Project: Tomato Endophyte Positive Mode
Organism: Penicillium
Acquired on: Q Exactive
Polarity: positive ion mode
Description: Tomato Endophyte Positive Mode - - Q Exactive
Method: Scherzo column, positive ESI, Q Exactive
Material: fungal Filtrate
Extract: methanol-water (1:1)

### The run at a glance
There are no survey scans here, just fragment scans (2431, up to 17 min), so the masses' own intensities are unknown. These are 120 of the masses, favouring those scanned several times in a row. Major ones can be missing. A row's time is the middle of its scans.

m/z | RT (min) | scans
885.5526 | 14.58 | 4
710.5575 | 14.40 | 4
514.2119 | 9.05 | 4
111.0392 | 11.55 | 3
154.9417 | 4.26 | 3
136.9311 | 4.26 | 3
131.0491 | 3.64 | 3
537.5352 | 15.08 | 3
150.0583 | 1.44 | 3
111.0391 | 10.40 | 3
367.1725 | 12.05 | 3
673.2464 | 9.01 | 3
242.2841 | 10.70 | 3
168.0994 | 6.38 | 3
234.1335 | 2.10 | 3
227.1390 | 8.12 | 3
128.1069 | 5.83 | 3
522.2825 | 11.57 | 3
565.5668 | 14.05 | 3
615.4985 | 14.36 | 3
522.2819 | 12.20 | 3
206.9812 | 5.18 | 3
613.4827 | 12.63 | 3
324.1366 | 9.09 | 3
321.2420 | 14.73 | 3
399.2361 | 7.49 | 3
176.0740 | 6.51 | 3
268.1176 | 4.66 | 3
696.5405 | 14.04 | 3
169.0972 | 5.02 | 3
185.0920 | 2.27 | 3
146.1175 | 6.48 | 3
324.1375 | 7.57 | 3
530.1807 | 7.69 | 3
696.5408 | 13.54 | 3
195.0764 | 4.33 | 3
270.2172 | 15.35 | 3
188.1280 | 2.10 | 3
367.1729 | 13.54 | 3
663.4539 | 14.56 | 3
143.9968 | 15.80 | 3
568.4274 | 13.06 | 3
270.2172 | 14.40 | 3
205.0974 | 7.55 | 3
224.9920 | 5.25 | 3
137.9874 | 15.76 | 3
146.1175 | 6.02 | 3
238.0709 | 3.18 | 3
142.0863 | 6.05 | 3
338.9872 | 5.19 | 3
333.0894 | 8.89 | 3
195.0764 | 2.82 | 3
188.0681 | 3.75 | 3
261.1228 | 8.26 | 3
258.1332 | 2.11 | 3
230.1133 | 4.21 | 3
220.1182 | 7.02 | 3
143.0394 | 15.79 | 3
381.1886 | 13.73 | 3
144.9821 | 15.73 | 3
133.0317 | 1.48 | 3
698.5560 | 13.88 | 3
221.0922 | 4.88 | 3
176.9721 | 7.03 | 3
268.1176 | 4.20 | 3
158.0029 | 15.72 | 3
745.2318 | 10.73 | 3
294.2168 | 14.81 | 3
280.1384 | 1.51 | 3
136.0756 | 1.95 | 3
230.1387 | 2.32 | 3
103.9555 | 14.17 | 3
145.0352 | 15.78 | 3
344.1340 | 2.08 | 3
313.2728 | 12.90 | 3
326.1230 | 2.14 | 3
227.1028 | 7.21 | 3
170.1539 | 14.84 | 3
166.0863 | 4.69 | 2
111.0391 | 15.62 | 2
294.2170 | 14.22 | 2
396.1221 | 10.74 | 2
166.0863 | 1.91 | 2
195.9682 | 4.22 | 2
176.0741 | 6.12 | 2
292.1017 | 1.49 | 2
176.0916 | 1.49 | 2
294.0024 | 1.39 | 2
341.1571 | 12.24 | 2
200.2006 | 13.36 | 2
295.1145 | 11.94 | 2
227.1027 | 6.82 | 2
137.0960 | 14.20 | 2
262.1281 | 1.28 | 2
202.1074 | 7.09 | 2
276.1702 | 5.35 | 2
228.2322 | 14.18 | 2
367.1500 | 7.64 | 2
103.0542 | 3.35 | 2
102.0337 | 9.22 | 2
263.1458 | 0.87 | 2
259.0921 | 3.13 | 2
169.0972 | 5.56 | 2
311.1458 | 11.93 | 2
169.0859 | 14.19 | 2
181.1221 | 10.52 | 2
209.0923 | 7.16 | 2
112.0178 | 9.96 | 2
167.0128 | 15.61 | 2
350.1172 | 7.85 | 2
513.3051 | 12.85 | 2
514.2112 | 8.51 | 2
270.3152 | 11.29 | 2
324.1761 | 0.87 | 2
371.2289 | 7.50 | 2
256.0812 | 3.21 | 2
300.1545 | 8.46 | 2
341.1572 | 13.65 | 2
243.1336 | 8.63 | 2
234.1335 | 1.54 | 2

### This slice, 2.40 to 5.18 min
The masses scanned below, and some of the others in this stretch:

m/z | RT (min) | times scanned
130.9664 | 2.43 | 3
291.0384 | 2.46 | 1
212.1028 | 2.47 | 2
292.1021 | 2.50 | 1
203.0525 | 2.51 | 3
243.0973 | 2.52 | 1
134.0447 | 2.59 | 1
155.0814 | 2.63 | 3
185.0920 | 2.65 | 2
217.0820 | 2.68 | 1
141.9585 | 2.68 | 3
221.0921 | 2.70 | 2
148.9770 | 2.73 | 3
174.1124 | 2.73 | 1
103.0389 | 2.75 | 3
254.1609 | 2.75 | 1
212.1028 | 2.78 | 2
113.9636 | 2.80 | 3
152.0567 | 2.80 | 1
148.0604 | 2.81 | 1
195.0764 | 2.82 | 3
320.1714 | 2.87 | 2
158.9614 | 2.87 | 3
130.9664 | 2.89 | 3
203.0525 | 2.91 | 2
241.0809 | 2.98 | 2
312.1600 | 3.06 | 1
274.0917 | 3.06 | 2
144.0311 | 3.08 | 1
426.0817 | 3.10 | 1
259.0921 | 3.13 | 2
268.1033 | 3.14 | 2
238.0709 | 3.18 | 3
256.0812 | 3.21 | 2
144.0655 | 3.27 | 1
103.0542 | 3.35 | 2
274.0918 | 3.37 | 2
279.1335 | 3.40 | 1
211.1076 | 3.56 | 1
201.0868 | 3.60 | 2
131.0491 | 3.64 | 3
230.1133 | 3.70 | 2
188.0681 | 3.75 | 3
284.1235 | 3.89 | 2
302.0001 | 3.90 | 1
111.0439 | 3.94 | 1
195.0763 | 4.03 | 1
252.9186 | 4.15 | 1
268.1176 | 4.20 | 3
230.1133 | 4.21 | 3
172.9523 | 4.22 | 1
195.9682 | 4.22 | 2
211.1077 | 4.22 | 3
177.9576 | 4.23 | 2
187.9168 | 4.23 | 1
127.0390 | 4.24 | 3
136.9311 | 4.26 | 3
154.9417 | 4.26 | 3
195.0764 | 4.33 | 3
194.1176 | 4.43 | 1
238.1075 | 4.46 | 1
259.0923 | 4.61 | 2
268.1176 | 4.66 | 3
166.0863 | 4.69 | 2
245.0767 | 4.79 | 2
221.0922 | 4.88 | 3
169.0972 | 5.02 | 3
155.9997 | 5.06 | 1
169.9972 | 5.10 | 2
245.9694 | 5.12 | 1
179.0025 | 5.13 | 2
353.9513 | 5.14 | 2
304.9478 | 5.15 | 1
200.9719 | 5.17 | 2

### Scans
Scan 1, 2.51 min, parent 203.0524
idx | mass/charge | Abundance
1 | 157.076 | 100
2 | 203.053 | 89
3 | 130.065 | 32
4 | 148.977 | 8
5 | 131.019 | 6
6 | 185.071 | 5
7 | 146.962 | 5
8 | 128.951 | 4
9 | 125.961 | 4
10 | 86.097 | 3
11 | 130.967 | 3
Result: Ion formula probably C6H12NaO6+. This scan alone may not settle the call.

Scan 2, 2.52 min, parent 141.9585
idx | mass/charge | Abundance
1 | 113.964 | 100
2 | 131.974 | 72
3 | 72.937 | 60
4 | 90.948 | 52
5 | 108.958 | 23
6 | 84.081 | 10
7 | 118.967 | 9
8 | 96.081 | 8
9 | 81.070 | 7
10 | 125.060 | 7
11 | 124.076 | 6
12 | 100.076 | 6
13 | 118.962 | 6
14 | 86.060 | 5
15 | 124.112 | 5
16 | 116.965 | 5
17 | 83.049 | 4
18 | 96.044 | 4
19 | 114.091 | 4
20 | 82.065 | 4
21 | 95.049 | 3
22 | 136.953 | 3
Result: Likely inorganic or metal-containing ion.

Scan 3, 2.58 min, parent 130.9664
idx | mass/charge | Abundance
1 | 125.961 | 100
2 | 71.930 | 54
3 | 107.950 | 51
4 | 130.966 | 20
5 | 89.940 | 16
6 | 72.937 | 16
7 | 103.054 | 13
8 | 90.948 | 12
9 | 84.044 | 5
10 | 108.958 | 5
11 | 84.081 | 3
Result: Likely inorganic or metal-containing ion.

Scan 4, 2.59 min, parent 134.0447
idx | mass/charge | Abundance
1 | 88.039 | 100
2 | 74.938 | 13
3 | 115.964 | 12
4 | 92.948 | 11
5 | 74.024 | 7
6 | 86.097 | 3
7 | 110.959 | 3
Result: Losses from the precursor: CH2O2 to 88.039. [M+H]+ of C4H7NO4; probably Aspartic acid, NC(CC(=O)O)C(=O)O or a near isomer.
Possible structures for C4H7NO4 [M+H]+ (probability):
  Aspartic acid, NC(CC(=O)O)C(=O)O 44%
  none of these 56%

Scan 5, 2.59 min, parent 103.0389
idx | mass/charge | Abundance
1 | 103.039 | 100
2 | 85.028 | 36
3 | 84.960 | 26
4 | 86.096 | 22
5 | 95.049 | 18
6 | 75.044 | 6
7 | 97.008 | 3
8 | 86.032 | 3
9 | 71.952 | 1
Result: Losses from the precursor: H2O to 85.028, CO to 75.044. Small ions: 85.028 C4H5O2+, 75.044 C3H7O2+. No confident formula. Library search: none.

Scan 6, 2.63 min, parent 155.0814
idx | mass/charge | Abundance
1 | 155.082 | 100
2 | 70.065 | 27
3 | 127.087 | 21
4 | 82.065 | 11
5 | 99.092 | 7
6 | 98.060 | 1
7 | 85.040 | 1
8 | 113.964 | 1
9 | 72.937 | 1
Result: Losses from the precursor: CO to 127.087. [M+H]+ of C7H10N2O2; a weak lead is Cyclo-prolylglycine, O=C1NCC(=O)N2CCCC12 or something close to it.

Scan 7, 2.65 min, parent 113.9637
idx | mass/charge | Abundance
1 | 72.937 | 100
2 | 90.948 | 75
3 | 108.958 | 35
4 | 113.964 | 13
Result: Probably not a sample metabolite as such: iron adduct ion, FeC2H4NO+.

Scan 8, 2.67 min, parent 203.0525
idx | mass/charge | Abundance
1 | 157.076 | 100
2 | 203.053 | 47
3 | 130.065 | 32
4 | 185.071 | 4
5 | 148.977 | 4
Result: Small ions: 157.076 C10H9N2+, 130.065 C9H8N+. Often a marker: 130.065 (indole methylene); isomers are possible. No confident formula. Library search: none.

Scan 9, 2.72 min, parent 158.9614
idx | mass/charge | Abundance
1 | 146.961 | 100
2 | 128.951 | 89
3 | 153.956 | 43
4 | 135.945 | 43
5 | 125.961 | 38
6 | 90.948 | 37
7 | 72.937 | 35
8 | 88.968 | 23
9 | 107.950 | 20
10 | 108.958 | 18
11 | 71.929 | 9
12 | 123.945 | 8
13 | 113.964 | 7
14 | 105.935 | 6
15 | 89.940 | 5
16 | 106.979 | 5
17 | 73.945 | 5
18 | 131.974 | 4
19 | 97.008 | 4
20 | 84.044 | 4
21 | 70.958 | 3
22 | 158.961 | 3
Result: Likely salt cluster ion.

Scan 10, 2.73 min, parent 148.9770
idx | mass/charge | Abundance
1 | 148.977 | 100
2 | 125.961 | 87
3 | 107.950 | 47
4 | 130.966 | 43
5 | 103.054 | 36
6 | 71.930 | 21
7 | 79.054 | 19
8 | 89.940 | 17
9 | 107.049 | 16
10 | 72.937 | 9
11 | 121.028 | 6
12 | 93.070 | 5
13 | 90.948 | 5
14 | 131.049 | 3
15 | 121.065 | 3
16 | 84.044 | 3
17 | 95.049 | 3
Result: Probably not a sample metabolite as such: iron adduct ion, FeC2H7NO3+.

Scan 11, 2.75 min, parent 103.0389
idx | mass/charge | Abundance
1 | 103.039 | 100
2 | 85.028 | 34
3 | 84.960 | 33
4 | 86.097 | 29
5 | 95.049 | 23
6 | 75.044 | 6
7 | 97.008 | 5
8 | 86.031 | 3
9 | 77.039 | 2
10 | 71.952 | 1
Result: Losses from the precursor: H2O to 85.028, CO to 75.044. Small ions: 85.028 C4H5O2+, 75.044 C3H7O2+. No confident formula. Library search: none.

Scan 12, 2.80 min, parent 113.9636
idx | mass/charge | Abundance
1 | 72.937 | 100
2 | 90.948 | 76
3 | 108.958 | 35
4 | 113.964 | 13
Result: Probably not a sample metabolite as such: iron adduct ion, FeC2H4NO+.

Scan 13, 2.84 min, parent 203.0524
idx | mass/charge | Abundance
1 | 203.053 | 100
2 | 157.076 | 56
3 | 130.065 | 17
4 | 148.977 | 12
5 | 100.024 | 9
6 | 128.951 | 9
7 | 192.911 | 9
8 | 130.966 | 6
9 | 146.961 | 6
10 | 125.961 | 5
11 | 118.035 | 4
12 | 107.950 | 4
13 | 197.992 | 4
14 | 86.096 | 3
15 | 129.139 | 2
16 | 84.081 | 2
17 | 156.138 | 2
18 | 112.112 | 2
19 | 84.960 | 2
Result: Ion formula probably C6H12NaO6+. This scan alone may not settle the call.

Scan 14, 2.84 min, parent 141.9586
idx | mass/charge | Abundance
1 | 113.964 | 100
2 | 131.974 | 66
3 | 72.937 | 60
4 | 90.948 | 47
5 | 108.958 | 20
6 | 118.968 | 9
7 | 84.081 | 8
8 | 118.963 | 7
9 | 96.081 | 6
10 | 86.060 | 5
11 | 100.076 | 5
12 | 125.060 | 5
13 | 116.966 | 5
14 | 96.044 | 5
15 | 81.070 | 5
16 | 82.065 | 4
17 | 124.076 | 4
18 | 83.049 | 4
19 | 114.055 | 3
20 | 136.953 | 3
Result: Likely inorganic or metal-containing ion.

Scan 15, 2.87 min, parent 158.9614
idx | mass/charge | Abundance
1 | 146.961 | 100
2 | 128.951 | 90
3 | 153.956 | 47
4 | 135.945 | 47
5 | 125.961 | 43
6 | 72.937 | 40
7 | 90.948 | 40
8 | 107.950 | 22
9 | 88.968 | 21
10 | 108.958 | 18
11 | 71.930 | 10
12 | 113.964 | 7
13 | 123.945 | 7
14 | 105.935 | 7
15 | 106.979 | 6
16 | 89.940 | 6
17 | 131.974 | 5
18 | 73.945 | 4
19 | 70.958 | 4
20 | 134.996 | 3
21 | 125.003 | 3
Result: Likely salt cluster ion.

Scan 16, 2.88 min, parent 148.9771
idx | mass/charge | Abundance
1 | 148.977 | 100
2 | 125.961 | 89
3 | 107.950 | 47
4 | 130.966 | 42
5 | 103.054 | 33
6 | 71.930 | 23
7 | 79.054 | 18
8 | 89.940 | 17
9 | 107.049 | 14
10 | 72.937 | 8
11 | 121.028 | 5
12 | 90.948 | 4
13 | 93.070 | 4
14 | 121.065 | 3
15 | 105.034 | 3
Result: Probably not a sample metabolite as such: iron adduct ion, FeC2H7NO3+.

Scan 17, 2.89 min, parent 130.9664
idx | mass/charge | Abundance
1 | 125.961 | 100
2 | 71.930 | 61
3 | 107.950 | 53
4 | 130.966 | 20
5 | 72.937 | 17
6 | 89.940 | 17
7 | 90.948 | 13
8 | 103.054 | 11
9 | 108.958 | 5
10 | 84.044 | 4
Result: Likely inorganic or metal-containing ion.

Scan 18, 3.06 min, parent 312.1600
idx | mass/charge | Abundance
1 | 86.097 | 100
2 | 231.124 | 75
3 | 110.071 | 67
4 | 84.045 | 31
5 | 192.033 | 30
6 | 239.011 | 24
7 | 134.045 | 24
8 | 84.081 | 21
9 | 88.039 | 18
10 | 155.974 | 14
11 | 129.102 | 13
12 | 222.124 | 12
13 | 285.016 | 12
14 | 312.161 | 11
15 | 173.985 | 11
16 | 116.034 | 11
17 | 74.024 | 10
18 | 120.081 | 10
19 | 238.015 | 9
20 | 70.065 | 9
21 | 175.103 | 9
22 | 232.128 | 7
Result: Ion formula probably C19H22NO3+. The call may need more than this one scan.

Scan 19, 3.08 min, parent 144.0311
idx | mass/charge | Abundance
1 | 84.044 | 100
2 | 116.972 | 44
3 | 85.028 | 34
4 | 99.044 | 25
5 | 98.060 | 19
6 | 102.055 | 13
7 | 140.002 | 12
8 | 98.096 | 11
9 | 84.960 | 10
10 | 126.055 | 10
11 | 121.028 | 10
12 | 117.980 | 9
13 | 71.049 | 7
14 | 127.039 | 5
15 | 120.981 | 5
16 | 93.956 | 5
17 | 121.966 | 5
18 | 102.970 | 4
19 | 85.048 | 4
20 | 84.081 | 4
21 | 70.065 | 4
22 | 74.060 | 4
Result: Small ions: 85.028 C4H5O2+, 84.044 C4H6NO+. Often a marker: 84.044 (glutamate or glutamine fragment); isomers are possible. No confident formula. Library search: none.

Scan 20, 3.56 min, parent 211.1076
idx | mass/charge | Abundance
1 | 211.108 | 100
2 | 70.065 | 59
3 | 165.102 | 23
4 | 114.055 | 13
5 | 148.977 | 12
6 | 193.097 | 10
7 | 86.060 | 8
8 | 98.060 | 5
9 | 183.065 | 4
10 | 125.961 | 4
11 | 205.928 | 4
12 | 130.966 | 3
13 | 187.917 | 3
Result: Losses from the precursor: H2O to 193.097, CH2O2 to 165.102. Assigned product ions: 193.097 C10H13N2O2+, 165.102 C9H13N2O+, 114.055 C5H8NO2+, 98.060 C5H8NO+, 86.060 C4H8NO+, 70.065 C4H8N+. Ion C10H15N2O3+, likely [M+H]+ of C10H14N2O3; structure open.
Possible structures for C10H14N2O3 [M+H]+ (probability):
  Cyclic-Pro-hyp, O=C1C2CC(O)CN2C(=O)C2CCCN12 53%
  C=CCC1C(=O)N2CCCC2C(=O)N1O 6%
  none of these 41%

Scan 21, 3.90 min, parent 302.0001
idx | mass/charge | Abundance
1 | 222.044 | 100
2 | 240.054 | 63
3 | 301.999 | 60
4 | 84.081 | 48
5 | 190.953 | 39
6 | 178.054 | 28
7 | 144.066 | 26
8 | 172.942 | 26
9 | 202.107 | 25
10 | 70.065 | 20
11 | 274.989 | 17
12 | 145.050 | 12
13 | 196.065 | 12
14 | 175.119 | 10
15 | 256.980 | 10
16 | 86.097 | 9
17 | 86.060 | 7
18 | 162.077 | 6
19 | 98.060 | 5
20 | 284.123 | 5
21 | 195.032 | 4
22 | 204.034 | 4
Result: Losses from the precursor: HCN to 274.989, SO3 to 222.044. Small ions: 86.097 C5H12N+, 86.060 C4H8NO+, 84.081 C5H10N+, 70.065 C4H8N+. Often a marker: 84.081 (lysine or pipecolate immonium), 70.065 (proline immonium); isomers are possible. No confident formula. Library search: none.

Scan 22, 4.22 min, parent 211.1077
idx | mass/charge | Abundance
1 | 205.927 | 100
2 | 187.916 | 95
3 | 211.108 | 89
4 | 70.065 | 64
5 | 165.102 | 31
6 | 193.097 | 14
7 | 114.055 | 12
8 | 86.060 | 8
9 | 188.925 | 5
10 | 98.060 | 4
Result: Losses from the precursor: H2O to 193.097, CH2O2 to 165.102. The ion is C10H15N2O3+. This scan alone may not settle the call.

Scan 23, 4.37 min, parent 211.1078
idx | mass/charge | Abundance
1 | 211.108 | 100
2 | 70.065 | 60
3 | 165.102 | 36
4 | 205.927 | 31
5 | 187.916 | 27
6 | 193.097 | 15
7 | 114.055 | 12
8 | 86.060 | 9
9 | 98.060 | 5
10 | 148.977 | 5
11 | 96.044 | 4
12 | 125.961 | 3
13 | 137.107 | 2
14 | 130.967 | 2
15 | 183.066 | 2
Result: Ion C10H15N2O3+, likely [M+H]+ of C10H14N2O3; structure open.
Possible structures for C10H14N2O3 [M+H]+ (probability):
  Pelopurin A, O=C1C2CCCN2C(=O)C2(O)CCCN12 25%
  Cyclic-Pro-hyp, O=C1C2CC(O)CN2C(=O)C2CCCN12 9%
  C=CCC1C(=O)N2CCCC2C(=O)N1O 3%
  O=C1C2C(O)CCN2C(=O)C2CCCN12 (in silico) 3%
  none of these 60%

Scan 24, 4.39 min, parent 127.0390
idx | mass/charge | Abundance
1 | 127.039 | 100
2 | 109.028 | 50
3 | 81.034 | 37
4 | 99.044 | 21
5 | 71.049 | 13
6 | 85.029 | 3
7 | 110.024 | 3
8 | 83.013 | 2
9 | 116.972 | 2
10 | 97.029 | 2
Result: Peaks explained: 109.028 C6H5O2+, 99.044 C5H7O2+, 81.034 C5H5O+, 71.049 C4H7O+. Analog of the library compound (Cc1cc(O)c(C)o1); mass difference +13.9793, +O -H2. Formula C6H6O3, [M+H]+. Likely change: CH2 oxidized to a carbonyl. The formula is firmer than the structure.

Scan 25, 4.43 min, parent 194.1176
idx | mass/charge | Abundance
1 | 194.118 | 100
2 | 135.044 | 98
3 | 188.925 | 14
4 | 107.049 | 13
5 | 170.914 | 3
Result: Assigned product ions: 135.044 C8H7O2+, 107.049 C7H7O+. The ion is C11H16NO2+.

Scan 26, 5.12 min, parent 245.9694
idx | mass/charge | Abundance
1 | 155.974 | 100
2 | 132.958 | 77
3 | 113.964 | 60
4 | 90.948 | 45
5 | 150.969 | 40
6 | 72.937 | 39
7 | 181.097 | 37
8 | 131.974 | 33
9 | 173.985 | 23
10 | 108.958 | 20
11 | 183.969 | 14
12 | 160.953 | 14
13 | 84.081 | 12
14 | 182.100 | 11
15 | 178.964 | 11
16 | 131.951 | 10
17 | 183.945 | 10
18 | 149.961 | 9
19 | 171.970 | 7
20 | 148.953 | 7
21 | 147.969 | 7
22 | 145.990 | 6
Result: Likely inorganic or metal-containing ion.

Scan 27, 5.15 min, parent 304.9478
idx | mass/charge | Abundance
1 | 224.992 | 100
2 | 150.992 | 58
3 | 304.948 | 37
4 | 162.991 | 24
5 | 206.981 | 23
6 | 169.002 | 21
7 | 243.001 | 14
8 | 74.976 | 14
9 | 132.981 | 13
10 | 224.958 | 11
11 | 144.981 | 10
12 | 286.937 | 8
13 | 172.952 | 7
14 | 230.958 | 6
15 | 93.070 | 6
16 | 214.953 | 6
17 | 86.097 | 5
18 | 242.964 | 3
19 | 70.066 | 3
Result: Losses from the precursor: SO3 to 224.992. Small ions: 93.070 C7H9+. No confident formula. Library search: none.

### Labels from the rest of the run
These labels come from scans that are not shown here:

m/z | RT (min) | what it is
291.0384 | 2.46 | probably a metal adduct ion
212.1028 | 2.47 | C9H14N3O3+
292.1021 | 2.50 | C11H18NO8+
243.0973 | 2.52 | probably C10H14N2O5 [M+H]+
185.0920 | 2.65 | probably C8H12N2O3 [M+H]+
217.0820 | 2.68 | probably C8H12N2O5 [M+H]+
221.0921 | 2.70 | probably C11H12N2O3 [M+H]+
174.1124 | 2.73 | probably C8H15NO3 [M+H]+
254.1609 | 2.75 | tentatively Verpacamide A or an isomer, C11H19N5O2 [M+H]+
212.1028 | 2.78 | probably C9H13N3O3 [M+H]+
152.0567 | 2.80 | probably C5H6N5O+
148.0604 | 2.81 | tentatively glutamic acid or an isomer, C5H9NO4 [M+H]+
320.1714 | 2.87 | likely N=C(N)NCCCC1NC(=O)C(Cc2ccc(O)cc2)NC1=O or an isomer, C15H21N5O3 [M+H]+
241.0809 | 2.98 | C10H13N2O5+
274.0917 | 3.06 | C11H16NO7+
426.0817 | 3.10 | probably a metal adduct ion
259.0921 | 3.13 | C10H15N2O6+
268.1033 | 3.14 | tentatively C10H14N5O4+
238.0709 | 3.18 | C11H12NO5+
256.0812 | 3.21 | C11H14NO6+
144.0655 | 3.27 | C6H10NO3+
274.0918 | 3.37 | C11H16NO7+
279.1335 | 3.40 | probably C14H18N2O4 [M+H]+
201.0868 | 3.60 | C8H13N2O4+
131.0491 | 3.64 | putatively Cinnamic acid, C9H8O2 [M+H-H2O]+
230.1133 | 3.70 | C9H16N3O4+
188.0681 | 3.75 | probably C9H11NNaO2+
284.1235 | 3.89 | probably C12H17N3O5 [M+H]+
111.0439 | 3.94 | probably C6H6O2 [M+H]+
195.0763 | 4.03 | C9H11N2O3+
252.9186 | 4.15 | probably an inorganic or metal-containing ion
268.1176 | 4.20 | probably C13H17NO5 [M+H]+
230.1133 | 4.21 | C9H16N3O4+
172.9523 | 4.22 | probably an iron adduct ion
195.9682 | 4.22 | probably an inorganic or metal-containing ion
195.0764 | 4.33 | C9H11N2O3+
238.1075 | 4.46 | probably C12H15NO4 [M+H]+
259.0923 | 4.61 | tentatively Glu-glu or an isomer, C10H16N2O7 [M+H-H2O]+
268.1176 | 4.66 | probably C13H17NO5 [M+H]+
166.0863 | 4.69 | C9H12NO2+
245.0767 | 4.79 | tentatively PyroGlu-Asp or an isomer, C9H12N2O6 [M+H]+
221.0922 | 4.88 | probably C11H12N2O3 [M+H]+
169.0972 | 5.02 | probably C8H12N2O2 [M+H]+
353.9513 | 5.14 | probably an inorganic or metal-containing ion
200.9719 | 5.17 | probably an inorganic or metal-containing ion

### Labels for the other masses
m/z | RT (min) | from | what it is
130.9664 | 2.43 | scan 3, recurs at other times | probably an inorganic or metal-containing ion (perhaps background, or a peak's tail)
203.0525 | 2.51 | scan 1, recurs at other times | tentatively C6H12NaO6+ (perhaps background, or a peak's tail)
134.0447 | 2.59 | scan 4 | likely Aspartic acid or an isomer, C4H7NO4 [M+H]+
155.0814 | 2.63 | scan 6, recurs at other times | tentatively Cyclo-prolylglycine or an isomer, C7H10N2O2 [M+H]+ (perhaps background, or a peak's tail)
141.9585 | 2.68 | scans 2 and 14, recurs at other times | probably an inorganic or metal-containing ion (perhaps background, or a peak's tail)
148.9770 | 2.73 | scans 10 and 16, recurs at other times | probably an iron adduct ion (perhaps background, or a peak's tail)
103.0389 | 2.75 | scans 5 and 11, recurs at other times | unlabelled (perhaps background, or a peak's tail)
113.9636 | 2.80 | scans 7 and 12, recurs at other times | probably an iron adduct ion (perhaps background, or a peak's tail)
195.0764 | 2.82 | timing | probably [M+H-NH3]+ of the molecule that gives 212.1028 (C9H13N3O3)
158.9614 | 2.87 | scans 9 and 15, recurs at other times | probably a salt cluster ion (perhaps background, or a peak's tail)
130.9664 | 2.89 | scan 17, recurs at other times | probably an inorganic or metal-containing ion (perhaps background, or a peak's tail)
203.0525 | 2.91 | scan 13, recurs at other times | tentatively C6H12NaO6+ (perhaps background, or a peak's tail)
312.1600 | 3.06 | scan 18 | tentatively C19H22NO3+
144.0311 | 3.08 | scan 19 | unlabelled
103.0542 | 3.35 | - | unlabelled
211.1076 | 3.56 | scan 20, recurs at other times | probably C10H14N2O3 [M+H]+ (perhaps background, or a peak's tail)
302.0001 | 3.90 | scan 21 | unlabelled
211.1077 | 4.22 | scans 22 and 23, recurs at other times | probably C10H14N2O3 [M+H]+ (perhaps background, or a peak's tail)
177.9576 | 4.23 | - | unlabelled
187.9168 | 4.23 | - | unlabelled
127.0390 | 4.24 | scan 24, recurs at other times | probably C6H6O3 [M+H]+ (perhaps background, or a peak's tail)
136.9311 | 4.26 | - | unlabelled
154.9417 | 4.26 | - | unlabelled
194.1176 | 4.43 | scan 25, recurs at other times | C11H16NO2+ (perhaps background, or a peak's tail)
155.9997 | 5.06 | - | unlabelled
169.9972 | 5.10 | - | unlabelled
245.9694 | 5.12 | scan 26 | probably an inorganic or metal-containing ion
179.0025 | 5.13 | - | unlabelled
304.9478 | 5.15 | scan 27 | unlabelled

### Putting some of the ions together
- At 2.78 min, 2 masses probably come from one molecule, C9H13N3O3: 212.1028 [M+H]+ and 195.0764 [M+H-NH3]+.